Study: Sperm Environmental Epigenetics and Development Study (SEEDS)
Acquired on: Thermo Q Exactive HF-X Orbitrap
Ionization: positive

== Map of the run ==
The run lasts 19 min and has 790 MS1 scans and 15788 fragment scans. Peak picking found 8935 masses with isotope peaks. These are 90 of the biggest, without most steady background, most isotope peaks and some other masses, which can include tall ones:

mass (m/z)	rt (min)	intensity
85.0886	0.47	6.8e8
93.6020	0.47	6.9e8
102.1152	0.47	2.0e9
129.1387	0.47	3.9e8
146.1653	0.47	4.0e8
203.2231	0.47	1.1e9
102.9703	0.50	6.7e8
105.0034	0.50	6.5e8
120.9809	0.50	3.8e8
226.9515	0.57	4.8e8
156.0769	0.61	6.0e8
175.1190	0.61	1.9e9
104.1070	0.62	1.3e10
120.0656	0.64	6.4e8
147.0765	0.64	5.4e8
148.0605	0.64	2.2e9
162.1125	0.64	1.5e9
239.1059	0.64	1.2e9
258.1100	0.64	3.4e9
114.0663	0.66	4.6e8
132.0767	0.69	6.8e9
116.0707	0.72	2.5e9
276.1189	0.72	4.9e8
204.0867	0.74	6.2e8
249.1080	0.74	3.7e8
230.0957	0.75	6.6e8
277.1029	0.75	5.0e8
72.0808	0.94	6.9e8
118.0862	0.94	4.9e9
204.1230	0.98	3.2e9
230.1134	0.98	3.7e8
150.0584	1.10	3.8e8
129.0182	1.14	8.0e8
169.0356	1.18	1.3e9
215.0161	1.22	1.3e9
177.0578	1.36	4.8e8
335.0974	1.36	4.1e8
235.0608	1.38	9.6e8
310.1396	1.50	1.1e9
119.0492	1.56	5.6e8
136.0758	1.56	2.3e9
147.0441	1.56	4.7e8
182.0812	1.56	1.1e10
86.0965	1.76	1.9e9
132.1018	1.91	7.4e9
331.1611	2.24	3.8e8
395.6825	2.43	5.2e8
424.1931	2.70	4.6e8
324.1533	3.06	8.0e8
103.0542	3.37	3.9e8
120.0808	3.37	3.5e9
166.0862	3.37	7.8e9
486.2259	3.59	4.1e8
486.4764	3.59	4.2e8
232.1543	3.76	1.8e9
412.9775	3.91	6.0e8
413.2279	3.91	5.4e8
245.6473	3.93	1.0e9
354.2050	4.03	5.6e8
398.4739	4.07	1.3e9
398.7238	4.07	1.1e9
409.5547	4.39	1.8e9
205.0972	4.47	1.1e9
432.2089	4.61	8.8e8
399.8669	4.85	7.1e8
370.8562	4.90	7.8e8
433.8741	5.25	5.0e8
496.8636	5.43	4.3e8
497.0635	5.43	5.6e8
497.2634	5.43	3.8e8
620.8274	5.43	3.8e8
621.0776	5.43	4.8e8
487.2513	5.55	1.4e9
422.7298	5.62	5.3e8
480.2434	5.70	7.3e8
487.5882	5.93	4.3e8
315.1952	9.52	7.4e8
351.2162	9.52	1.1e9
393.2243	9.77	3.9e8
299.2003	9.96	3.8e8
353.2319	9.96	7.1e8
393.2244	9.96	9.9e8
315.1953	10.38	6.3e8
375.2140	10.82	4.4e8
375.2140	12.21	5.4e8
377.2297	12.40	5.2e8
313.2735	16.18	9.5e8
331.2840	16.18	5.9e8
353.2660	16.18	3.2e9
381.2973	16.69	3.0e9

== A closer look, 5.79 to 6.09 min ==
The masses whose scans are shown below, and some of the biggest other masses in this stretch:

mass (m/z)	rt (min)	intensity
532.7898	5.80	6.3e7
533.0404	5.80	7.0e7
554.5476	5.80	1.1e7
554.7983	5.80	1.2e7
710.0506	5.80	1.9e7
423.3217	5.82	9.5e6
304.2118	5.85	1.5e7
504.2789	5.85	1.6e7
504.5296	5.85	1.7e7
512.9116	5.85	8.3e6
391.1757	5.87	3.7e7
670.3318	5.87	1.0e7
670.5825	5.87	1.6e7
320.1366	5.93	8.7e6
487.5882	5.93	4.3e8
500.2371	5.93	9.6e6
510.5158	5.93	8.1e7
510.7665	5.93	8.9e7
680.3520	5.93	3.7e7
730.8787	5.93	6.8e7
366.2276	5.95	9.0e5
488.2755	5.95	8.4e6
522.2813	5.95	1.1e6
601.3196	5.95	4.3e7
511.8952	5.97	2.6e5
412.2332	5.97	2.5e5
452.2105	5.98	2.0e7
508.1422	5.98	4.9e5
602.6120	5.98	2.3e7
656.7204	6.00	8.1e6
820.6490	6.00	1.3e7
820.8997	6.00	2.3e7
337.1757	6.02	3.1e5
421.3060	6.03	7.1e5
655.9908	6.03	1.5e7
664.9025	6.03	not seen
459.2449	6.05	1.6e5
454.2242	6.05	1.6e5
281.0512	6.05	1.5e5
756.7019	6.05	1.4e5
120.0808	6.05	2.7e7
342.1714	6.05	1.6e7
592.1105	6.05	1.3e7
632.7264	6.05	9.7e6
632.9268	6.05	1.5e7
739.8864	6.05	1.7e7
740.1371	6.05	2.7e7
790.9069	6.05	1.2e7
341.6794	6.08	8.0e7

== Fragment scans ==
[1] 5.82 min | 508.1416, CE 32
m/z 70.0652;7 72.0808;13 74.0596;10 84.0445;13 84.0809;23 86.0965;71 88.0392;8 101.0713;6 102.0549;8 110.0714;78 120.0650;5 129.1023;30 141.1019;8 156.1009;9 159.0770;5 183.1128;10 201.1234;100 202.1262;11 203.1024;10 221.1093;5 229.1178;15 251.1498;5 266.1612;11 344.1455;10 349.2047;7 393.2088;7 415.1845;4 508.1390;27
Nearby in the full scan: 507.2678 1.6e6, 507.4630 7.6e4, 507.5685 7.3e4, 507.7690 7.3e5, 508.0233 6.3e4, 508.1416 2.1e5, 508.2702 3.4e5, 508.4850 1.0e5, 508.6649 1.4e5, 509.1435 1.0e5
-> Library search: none. No formula scored well. Small ions: 129.1023 C6H13N2O+, 110.0714 C5H8N3+, 86.0965 C5H12N+, 84.0809 C5H10N+, 84.0445 C4H6NO+. Commonly read as 110.0714 (histidine immonium), 86.0965 (leucine or isoleucine immonium), 84.0809 (lysine or pipecolate immonium), though other structures fit. The spectrum may be mixed.

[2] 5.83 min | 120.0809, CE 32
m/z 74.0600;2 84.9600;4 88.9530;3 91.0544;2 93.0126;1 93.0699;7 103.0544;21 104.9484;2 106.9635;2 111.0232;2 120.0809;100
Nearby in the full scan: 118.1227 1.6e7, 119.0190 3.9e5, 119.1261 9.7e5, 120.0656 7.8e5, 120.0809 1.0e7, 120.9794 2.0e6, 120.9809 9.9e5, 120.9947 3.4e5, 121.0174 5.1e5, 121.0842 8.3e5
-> Assigned product ions: 103.0544 C8H7+, 93.0699 C7H9+, 91.0544 C7H7+. Composition C8H10N+; not identified further. Likely class: Organonitrogen compounds.

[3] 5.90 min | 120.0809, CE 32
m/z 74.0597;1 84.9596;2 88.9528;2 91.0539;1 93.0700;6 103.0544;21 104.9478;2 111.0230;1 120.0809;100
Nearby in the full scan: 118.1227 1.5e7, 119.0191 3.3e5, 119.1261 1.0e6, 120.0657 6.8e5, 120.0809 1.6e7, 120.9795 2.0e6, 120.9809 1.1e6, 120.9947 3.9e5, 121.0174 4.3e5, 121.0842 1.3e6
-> Composition C8H10N+; not identified further. Likely class: Organonitrogen compounds.

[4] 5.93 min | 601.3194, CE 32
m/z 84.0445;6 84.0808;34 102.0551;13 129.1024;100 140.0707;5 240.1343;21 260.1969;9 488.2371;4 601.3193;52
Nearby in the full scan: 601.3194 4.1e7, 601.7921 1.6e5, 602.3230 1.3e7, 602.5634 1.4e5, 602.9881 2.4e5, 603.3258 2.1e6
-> Fragment formulas: 240.1343 C11H18N3O3+, 129.1024 C6H13N2O+, 102.0551 C4H8NO2+, 84.0808 C5H10N+. Likely formula C26H44N6O10 ([M+H]+, ion C26H45N6O10+).

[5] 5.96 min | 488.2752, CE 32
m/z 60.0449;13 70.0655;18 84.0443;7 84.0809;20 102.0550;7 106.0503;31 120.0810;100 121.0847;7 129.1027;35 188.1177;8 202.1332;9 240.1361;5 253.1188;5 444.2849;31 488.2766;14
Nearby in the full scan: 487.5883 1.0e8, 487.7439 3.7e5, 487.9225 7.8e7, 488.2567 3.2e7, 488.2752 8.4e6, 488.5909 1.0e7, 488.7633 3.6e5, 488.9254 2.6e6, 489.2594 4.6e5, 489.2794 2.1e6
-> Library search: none. Tentative formulas, best first: C26H38N3O6+ 0.60. Top candidate: [M+H]+ of C26H37N3O6. If C26H38N3O6+: peaks explained: 444.2849 C25H38N3O4+, 129.1027 C6H13N2O+, 120.0810 C8H10N+, 106.0503 C3H8NO3+. Precursor loses CO2 to 444.2849. The spectrum may be mixed.

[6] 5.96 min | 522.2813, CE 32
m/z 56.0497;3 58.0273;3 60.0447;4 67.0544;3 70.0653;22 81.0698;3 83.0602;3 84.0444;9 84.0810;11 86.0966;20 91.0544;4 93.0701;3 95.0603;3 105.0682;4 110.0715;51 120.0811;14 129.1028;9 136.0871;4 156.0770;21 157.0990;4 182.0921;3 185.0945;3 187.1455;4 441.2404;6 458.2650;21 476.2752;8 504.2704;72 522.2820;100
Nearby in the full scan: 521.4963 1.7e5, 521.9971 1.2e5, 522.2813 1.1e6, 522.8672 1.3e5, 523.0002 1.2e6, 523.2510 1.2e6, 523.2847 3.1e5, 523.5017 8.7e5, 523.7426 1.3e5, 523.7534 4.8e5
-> Fragment formulas: 504.2704 C26H38N3O7+, 110.0715 C5H8N3+, 70.0653 C4H8N+. Likely formula C26H39N3O8 ([M+H]+, ion C26H40N3O8+). The spectrum may be mixed.

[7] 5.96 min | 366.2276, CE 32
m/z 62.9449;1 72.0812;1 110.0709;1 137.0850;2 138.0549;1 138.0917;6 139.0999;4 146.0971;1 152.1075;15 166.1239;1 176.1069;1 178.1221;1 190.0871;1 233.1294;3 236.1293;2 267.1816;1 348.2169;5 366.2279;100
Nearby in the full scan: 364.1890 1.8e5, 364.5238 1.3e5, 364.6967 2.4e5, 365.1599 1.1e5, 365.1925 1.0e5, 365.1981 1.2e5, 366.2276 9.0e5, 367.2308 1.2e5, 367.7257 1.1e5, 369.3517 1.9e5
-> Assigned ions: 152.1075 C9H14NO+, 138.0917 C8H12NO+. Formula C20H31NO5 ([M+H]+), rings plus double bonds: 6. No structure assigned.

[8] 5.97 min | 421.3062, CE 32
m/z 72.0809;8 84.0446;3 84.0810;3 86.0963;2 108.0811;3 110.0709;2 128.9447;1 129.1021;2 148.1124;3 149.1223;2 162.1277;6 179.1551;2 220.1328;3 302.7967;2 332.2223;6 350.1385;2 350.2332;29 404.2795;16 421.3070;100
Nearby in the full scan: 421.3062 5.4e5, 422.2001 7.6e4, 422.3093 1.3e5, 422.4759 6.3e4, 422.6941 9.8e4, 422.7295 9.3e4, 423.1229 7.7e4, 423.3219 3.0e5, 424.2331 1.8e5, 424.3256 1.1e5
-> Assigned product ions: 404.2795 C24H38NO4+, 350.2332 C20H32NO4+, 162.1277 C11H16N+, 72.0809 C4H10N+. Tentative composition C24H41N2O4+.

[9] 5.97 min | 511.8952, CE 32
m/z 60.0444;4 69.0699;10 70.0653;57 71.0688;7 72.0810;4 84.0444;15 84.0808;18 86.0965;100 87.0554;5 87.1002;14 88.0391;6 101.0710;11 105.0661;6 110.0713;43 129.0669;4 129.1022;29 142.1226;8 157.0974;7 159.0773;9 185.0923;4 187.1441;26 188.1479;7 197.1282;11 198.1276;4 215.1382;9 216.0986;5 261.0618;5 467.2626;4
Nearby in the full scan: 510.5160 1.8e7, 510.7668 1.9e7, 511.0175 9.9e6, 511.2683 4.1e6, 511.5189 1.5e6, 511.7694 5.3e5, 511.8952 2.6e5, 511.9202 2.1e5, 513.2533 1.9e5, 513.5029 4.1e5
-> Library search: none. No formula scored well. Small ions: 129.1022 C6H13N2O+, 110.0713 C5H8N3+, 86.0965 C5H12N+, 84.0808 C5H10N+, 70.0653 C4H8N+. Commonly read as 110.0713 (histidine immonium), 86.0965 (leucine or isoleucine immonium), 84.0808 (lysine or pipecolate immonium), though other structures fit. The spectrum may be mixed.

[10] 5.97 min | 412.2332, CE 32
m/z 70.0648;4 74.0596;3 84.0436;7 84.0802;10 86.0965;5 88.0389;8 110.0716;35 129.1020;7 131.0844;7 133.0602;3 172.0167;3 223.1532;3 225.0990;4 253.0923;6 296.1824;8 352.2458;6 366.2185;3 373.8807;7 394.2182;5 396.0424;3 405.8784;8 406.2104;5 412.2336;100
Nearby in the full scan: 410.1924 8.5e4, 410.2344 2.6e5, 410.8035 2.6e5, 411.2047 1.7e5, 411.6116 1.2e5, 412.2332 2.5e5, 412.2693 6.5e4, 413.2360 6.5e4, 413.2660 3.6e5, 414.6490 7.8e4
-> Tentative composition C21H34NO7+. This scan alone may not settle the call.

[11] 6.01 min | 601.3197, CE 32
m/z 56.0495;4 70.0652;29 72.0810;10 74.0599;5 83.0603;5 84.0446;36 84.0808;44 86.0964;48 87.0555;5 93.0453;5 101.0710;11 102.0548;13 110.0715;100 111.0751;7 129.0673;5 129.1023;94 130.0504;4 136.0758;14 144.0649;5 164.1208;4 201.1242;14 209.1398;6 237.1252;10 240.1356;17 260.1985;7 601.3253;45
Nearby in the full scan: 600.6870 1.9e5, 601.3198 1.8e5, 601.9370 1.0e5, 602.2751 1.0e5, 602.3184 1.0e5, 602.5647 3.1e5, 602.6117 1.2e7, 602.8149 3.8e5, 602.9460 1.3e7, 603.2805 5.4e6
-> Composition C26H45N6O10+; not identified further. Likely class: Polypeptides. This scan alone may not settle the call. The spectrum may be mixed.

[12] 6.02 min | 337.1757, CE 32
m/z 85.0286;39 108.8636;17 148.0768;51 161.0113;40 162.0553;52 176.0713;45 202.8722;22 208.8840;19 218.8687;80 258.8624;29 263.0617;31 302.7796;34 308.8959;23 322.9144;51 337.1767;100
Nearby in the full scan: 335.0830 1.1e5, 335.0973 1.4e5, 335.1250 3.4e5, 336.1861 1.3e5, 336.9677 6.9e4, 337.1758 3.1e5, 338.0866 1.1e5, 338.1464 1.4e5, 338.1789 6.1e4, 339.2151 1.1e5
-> Composition C17H25N2O5+; not identified further. This scan alone may not settle the call.

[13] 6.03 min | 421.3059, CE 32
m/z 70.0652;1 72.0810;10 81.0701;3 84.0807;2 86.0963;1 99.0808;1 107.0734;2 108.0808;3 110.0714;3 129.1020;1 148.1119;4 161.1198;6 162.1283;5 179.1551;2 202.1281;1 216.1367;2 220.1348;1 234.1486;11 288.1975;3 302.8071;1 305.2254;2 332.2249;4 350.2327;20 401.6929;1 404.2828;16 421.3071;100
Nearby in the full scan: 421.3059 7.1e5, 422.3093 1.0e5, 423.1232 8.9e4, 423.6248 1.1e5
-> Peaks explained: 350.2327 C20H32NO4+, 234.1486 C14H20NO2+, 72.0810 C4H10N+. Tentative composition C24H41N2O4+.

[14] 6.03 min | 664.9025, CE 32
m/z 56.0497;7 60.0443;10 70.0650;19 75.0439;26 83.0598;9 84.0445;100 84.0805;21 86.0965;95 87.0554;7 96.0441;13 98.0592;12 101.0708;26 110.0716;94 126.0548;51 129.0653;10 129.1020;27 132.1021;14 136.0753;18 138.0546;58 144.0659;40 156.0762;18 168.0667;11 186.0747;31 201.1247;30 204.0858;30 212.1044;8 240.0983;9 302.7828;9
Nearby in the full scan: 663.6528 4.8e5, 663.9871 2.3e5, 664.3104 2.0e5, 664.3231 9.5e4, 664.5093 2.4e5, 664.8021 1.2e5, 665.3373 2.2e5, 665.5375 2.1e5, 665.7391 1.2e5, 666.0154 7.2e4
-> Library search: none. No formula scored well. Small ions: 144.0659 C6H10NO3+, 126.0548 C6H8NO2+, 110.0716 C5H8N3+, 86.0965 C5H12N+, 84.0445 C4H6NO+. Commonly read as 110.0716 (histidine immonium), 86.0965 (leucine or isoleucine immonium), 84.0445 (glutamate or glutamine fragment), though other structures fit.

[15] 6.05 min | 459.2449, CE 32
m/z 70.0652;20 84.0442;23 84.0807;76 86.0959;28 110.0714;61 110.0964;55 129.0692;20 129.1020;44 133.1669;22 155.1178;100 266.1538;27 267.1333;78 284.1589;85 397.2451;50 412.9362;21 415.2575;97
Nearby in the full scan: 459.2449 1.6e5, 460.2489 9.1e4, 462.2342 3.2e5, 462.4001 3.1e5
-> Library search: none. No formula scored well. Small ions: 155.1178 C8H15N2O+, 129.1020 C6H13N2O+, 110.0964 C7H12N+, 110.0714 C5H8N3+, 84.0807 C5H10N+. Commonly read as 110.0714 (histidine immonium), 84.0807 (lysine or pipecolate immonium), though other structures fit.

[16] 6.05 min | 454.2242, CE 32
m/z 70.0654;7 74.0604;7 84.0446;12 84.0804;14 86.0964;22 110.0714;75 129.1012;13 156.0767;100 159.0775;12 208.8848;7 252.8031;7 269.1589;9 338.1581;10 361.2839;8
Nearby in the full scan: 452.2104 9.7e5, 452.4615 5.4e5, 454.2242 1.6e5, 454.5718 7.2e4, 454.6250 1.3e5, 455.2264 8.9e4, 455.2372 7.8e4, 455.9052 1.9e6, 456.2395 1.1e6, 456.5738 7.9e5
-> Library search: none. No formula scored well. Small ions: 156.0767 C6H10N3O2+, 110.0714 C5H8N3+, 86.0964 C5H12N+, 84.0804 C5H10N+, 84.0446 C4H6NO+. Commonly read as 110.0714 (histidine immonium), 86.0964 (leucine or isoleucine immonium), though other structures fit. The spectrum may be mixed.

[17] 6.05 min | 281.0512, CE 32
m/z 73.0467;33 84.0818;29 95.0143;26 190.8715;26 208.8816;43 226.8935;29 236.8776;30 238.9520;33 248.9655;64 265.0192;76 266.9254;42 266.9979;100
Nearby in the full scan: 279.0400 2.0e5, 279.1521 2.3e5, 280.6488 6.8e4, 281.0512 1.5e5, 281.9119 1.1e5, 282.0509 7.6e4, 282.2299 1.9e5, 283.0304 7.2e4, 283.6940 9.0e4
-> Likely inorganic or metal-containing ion. This scan alone may not settle the call.

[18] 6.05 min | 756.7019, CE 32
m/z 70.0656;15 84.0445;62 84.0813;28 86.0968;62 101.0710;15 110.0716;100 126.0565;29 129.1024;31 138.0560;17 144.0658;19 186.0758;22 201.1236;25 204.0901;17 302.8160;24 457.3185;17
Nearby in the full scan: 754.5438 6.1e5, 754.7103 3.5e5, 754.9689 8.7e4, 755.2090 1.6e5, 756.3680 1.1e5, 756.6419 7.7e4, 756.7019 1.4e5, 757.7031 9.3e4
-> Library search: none. No formula scored well. Small ions: 129.1024 C6H13N2O+, 110.0716 C5H8N3+, 86.0968 C5H12N+, 84.0813 C5H10N+, 84.0445 C4H6NO+. Commonly read as 110.0716 (histidine immonium), 86.0968 (leucine or isoleucine immonium), 84.0813 (lysine or pipecolate immonium), though other structures fit. The spectrum may be mixed.

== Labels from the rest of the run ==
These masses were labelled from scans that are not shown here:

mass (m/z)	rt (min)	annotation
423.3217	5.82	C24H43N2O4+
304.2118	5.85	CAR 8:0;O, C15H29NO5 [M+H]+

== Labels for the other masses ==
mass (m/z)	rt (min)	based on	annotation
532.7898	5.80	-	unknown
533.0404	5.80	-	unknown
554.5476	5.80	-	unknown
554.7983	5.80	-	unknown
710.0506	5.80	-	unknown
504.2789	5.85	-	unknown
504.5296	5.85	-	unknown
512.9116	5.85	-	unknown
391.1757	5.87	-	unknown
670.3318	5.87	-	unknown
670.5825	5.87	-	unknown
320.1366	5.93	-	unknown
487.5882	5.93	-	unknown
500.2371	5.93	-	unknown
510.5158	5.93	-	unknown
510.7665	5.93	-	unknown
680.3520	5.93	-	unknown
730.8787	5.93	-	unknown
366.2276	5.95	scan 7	probably C20H31NO5 [M+H]+
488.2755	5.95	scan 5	unknown
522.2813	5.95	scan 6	probably C26H39N3O8 [M+H]+ (the spectrum may be mixed)
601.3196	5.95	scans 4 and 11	probably C26H44N6O10 [M+H]+
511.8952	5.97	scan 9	unknown
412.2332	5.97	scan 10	tentatively C21H34NO7+
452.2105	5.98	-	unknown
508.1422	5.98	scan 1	unknown
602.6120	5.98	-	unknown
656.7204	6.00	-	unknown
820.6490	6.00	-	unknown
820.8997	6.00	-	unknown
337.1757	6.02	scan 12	probably C17H25N2O5+
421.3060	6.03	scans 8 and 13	tentatively C24H41N2O4+
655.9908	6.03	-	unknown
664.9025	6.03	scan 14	unknown
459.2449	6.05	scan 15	unknown
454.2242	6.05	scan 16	unknown
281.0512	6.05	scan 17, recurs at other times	probably an inorganic or metal-containing ion (perhaps background, or a peak's tail)
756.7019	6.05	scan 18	unknown
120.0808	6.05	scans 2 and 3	C8H10N+
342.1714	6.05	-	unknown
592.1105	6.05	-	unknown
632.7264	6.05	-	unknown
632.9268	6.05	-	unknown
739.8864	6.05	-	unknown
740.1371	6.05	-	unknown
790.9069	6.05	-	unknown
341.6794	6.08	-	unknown